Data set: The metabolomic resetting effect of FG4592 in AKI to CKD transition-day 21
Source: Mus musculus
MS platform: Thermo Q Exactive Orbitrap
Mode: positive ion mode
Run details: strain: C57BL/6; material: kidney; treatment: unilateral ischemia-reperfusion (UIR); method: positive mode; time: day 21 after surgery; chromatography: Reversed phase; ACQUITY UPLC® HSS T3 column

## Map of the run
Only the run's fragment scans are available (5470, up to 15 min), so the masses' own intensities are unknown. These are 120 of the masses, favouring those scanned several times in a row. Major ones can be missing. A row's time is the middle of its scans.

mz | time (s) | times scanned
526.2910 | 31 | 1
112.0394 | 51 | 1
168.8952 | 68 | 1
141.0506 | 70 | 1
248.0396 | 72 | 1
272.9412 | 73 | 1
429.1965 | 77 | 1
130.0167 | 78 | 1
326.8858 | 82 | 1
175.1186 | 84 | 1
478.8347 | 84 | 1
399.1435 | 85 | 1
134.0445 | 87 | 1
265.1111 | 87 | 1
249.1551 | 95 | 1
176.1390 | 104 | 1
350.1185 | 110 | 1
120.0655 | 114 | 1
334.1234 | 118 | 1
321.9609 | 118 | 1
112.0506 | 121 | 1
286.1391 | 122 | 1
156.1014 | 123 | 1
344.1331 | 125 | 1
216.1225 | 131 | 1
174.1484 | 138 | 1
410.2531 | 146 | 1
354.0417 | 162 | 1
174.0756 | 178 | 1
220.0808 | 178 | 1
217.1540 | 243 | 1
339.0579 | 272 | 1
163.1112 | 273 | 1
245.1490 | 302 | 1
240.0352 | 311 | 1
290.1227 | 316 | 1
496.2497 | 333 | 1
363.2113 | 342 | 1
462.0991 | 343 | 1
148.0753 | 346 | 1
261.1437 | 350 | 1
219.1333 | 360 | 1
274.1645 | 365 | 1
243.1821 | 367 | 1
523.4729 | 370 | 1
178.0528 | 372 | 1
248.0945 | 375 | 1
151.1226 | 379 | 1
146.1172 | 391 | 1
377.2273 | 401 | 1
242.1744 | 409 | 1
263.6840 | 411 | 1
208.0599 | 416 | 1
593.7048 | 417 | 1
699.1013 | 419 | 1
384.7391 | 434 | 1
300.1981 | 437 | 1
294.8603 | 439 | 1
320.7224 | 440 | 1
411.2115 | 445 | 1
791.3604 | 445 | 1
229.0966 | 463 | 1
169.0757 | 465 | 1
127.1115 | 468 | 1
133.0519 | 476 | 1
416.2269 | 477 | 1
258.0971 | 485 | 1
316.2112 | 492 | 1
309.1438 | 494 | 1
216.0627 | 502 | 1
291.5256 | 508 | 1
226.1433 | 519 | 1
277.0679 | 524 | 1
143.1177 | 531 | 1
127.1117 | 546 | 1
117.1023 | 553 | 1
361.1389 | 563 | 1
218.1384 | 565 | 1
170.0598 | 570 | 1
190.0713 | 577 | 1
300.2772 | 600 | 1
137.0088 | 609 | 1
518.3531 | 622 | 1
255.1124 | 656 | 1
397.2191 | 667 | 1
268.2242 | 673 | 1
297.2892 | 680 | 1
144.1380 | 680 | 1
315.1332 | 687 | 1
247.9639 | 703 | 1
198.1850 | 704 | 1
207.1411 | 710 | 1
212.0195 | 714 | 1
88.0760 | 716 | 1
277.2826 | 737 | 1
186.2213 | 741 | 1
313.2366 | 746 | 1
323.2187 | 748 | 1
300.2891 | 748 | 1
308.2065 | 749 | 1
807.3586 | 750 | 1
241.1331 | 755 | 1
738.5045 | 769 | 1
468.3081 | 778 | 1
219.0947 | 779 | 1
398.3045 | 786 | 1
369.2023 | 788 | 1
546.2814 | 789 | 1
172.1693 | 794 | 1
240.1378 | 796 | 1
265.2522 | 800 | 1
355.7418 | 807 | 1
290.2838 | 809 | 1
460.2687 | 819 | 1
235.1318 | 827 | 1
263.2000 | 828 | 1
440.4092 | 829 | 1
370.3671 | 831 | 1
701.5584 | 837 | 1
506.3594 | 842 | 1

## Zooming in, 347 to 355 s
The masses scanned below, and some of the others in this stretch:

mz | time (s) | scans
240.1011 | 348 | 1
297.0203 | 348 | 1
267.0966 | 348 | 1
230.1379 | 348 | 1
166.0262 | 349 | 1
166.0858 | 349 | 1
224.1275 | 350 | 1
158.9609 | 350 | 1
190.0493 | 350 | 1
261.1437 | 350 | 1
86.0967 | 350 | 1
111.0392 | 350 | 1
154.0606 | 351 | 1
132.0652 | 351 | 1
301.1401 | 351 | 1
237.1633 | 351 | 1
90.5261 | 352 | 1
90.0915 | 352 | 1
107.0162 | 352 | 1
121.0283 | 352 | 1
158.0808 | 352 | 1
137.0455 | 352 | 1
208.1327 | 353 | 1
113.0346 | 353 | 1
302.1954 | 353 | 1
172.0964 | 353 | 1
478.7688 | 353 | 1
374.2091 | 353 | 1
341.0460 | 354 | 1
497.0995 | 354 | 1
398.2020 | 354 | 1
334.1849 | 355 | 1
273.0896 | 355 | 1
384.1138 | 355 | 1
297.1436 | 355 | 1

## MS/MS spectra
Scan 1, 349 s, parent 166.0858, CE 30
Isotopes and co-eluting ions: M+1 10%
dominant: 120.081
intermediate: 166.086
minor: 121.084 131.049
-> The ion is C9H12NO2+. Confidence 1.00.
Peaks: m/z 120.081 C8H10N+ (CH2O2 lost) | m/z 166.086 precursor

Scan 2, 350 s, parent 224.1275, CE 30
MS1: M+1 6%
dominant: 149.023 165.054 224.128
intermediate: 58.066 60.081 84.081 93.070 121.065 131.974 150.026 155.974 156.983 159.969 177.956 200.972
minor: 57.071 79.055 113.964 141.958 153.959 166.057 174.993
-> Best ion formula, uncertain: C12H18NO3+.

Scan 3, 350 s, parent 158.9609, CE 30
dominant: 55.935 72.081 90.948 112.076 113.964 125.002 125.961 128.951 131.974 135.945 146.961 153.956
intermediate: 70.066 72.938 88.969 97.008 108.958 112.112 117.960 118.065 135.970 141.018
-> Likely inorganic or metal-containing ion. A better scan would help confirm this. Confidence 0.78.

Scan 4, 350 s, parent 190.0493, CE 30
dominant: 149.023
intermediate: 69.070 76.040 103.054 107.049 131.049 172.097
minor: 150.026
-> The ion is C10H8NO3+. This ion alone may not settle the call. Confidence 0.95.
Peaks: m/z 103.054 C8H7+ (C2HNO3 lost) | m/z 107.049 C7H7O+ (C3HNO2 lost) | m/z 131.049 C9H7O+ (CHNO2 lost) | m/z 149.023 C8H5O3+ (C2H3N lost)

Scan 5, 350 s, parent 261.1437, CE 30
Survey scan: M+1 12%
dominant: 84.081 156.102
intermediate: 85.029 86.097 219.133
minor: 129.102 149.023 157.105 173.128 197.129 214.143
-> Ion C11H21N2O5+, likely [M+H]+ of C11H20N2O5; structure open. Confidence 0.96. Likely class: Carboxylic acids and derivatives.
Chance of each structure for C11H20N2O5 [M+H]+: 0.13 CC(=O)NC(CCCCNC(=O)C(C)O)C(=O)O (in silico) | 0.87 other
Peaks: m/z 84.081 C5H10N+ | m/z 85.029 C4H5O2+ | m/z 86.097 C5H12N+ | m/z 129.102 C6H13N2O+ | m/z 156.102 C8H14NO2+

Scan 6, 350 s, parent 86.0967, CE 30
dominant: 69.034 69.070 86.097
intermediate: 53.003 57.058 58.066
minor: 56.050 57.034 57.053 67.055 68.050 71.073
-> Ion C5H12N+, likely [M+H]+ of C5H11N; structure open. Confidence 0.74.
Peaks: m/z 56.050 C3H6N+ (C2H6 lost) | m/z 58.066 C3H8N+ (C2H4 lost) | m/z 69.070 C5H9+ (NH3 lost) | m/z 86.097 precursor

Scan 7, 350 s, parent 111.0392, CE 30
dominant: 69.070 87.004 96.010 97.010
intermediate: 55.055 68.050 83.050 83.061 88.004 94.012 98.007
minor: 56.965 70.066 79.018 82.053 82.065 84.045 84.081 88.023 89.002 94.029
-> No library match. Formula: undetermined. The spectrum may be mixed.

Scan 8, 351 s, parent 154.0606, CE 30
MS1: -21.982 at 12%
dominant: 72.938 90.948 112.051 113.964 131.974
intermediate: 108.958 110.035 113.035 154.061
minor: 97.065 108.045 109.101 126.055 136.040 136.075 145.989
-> The ion is C6H8N3O2+. This ion alone may not settle the call. Much of the strong signal is not assigned to this ion.

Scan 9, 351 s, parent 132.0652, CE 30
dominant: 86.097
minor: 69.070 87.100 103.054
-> Best ion formula, uncertain: C5H10NO3+. Much of the strong signal is not assigned to this ion. The spectrum may be mixed.

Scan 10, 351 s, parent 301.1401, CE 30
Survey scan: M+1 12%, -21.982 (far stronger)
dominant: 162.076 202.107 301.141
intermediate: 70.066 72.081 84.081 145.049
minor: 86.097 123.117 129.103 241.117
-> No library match. Formula: undetermined. Small ions: 84.081 C5H10N+, 72.081 C4H10N+, 70.066 C4H8N+. Commonly read as 70.066 (proline immonium), though other structures fit.

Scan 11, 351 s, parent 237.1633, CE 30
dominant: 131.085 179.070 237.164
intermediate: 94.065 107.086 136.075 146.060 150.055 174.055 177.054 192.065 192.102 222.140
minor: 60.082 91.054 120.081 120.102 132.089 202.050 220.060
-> The ion is C18H21+. A better scan would help confirm this. The spectrum may be mixed.

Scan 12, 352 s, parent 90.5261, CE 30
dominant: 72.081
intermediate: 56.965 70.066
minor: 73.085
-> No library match. Formula: undetermined. The spectrum may be mixed.

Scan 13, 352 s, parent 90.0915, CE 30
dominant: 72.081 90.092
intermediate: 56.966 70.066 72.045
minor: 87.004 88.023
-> [M+H]+ of C4H11NO; best candidate, uncertain: Dimethylethanolamine, CN(C)CCO. Confidence 0.57. Likely class: Organonitrogen compounds. The spectrum may be mixed.
Chance of each structure for C4H11NO [M+H]+: 0.57 Dimethylethanolamine, CN(C)CCO | 0.43 other
Peaks: m/z 72.081 C4H10N+ (H2O lost) | m/z 90.092 precursor

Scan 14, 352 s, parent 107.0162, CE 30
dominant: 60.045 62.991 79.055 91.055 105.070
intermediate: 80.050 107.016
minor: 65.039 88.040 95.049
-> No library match. Formula: undetermined. The spectrum may be mixed.

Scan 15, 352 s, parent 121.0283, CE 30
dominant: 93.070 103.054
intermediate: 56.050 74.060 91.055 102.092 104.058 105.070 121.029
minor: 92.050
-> The ion is C7H5O2+. The spectrum may be mixed.

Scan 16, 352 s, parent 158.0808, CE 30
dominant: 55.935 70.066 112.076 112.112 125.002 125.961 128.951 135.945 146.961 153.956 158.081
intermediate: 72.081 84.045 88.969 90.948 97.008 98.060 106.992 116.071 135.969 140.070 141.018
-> The ion is C7H12NO3+. Much of the strong signal is not assigned to this ion. The spectrum may be mixed.

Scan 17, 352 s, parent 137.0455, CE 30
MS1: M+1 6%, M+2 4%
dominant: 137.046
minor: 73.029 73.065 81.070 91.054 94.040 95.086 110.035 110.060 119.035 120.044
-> The ion is C5H5N4O+.

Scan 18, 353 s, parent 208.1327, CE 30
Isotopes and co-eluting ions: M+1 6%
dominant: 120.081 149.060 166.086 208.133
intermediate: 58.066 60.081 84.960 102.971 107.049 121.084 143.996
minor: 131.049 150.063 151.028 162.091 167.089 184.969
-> The ion is C12H18NO2+. Confidence 0.93.
Peaks: m/z 58.066 C3H8N+ | m/z 60.081 C3H10N+ | m/z 107.049 C7H7O+ | m/z 120.081 C8H10N+ (C4H8O2 lost) | m/z 149.060 C9H9O2+ (C3H9N lost) | m/z 166.086 C9H12NO2+ (C3H6 lost) | m/z 208.133 precursor

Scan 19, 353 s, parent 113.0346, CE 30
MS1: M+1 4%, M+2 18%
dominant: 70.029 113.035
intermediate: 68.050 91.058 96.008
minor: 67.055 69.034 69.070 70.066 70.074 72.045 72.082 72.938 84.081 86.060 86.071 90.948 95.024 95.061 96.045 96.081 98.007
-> [M+H]+ of C4H4N2O2; best candidate, uncertain: Uracil, O=c1cc[nH]c(=O)[nH]1. Confidence 0.56.
Chance of each structure for C4H4N2O2 [M+H]+: 0.56 Uracil, O=c1cc[nH]c(=O)[nH]1 | 0.44 other
Peaks: m/z 70.029 C3H4NO+ (HNCO lost) | m/z 95.024 C4H3N2O+ (H2O lost) | m/z 96.008 C4H2NO2+ (NH3 lost) | m/z 113.035 precursor

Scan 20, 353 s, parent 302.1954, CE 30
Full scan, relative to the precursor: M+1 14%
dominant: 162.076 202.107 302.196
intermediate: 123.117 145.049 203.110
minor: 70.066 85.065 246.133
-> [M+H]+ of C15H27NO5, probably CC1(C)CC(O)CC(C)(C)N1CCOC(=O)CCC(=O)O. Confidence 0.73.
Chance of each structure for C15H27NO5 [M+H]+: 0.73 CC1(C)CC(O)CC(C)(C)N1CCOC(=O)CCC(=O)O | 0.27 other
Peaks: m/z 70.066 C4H8N+ | m/z 123.117 C9H15+ | m/z 145.049 C6H9O4+ (*CCOC(=O)CCC(=O)O) | m/z 162.076 C6H12NO4+ | m/z 202.107 C9H16NO4+ | m/z 302.196 precursor

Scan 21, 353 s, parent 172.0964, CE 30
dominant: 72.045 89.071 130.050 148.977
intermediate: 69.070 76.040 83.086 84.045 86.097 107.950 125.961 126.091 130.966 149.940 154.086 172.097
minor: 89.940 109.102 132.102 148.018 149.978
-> The ion is C8H14NO3+. A better scan would help confirm this. Much of the strong signal is not assigned to this ion. The spectrum may be mixed.

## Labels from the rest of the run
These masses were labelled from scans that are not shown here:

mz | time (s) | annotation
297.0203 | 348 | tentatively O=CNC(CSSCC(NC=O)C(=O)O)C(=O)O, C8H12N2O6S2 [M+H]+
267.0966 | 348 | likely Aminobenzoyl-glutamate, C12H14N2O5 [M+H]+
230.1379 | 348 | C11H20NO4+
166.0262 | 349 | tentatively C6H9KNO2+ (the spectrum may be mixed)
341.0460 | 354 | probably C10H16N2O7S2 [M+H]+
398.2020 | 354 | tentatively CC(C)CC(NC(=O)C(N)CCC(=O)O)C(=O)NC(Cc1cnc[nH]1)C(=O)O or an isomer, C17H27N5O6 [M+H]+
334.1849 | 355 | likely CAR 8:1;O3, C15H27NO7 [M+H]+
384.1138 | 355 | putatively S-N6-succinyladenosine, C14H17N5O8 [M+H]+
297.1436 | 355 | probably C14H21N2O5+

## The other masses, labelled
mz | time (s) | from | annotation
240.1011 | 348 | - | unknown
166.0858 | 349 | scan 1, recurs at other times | C9H12NO2+ (perhaps background, or a peak's tail)
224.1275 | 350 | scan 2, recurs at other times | tentatively C12H18NO3+ (perhaps background, or a peak's tail)
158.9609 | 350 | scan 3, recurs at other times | probably an inorganic or metal-containing ion (perhaps background, or a peak's tail)
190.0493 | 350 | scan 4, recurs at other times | probably C10H8NO3+ (perhaps background, or a peak's tail)
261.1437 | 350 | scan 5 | probably C11H20N2O5 [M+H]+
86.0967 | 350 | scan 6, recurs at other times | probably C5H11N [M+H]+ (perhaps background, or a peak's tail)
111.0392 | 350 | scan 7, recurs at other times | unknown (perhaps background, or a peak's tail)
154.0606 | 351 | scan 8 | probably C6H8N3O2+ (the spectrum may be mixed)
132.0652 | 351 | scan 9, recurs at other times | tentatively C5H10NO3+ (the spectrum may be mixed) (perhaps background, or a peak's tail)
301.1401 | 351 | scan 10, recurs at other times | unknown (perhaps background, or a peak's tail)
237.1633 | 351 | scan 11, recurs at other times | probably C18H21+ (the spectrum may be mixed) (perhaps background, or a peak's tail)
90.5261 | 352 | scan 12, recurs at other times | unknown (perhaps background, or a peak's tail)
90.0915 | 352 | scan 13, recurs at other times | tentatively Dimethylethanolamine, C4H11NO [M+H]+ (the spectrum may be mixed) (perhaps background, or a peak's tail)
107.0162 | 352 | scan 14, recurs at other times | unknown (perhaps background, or a peak's tail)
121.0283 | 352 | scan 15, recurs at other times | probably C7H5O2+ (the spectrum may be mixed) (perhaps background, or a peak's tail)
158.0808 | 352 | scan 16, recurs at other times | probably C7H12NO3+ (the spectrum may be mixed) (perhaps background, or a peak's tail)
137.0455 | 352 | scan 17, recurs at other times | probably C5H5N4O+ (perhaps background, or a peak's tail)
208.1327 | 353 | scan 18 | C12H18NO2+
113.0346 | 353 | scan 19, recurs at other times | tentatively Uracil, C4H4N2O2 [M+H]+ (perhaps background, or a peak's tail)
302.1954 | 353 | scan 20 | likely CC1(C)CC(O)CC(C)(C)N1CCOC(=O)CCC(=O)O, C15H27NO5 [M+H]+, usually a lab contaminant
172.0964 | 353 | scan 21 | probably C8H14NO3+ (the spectrum may be mixed)
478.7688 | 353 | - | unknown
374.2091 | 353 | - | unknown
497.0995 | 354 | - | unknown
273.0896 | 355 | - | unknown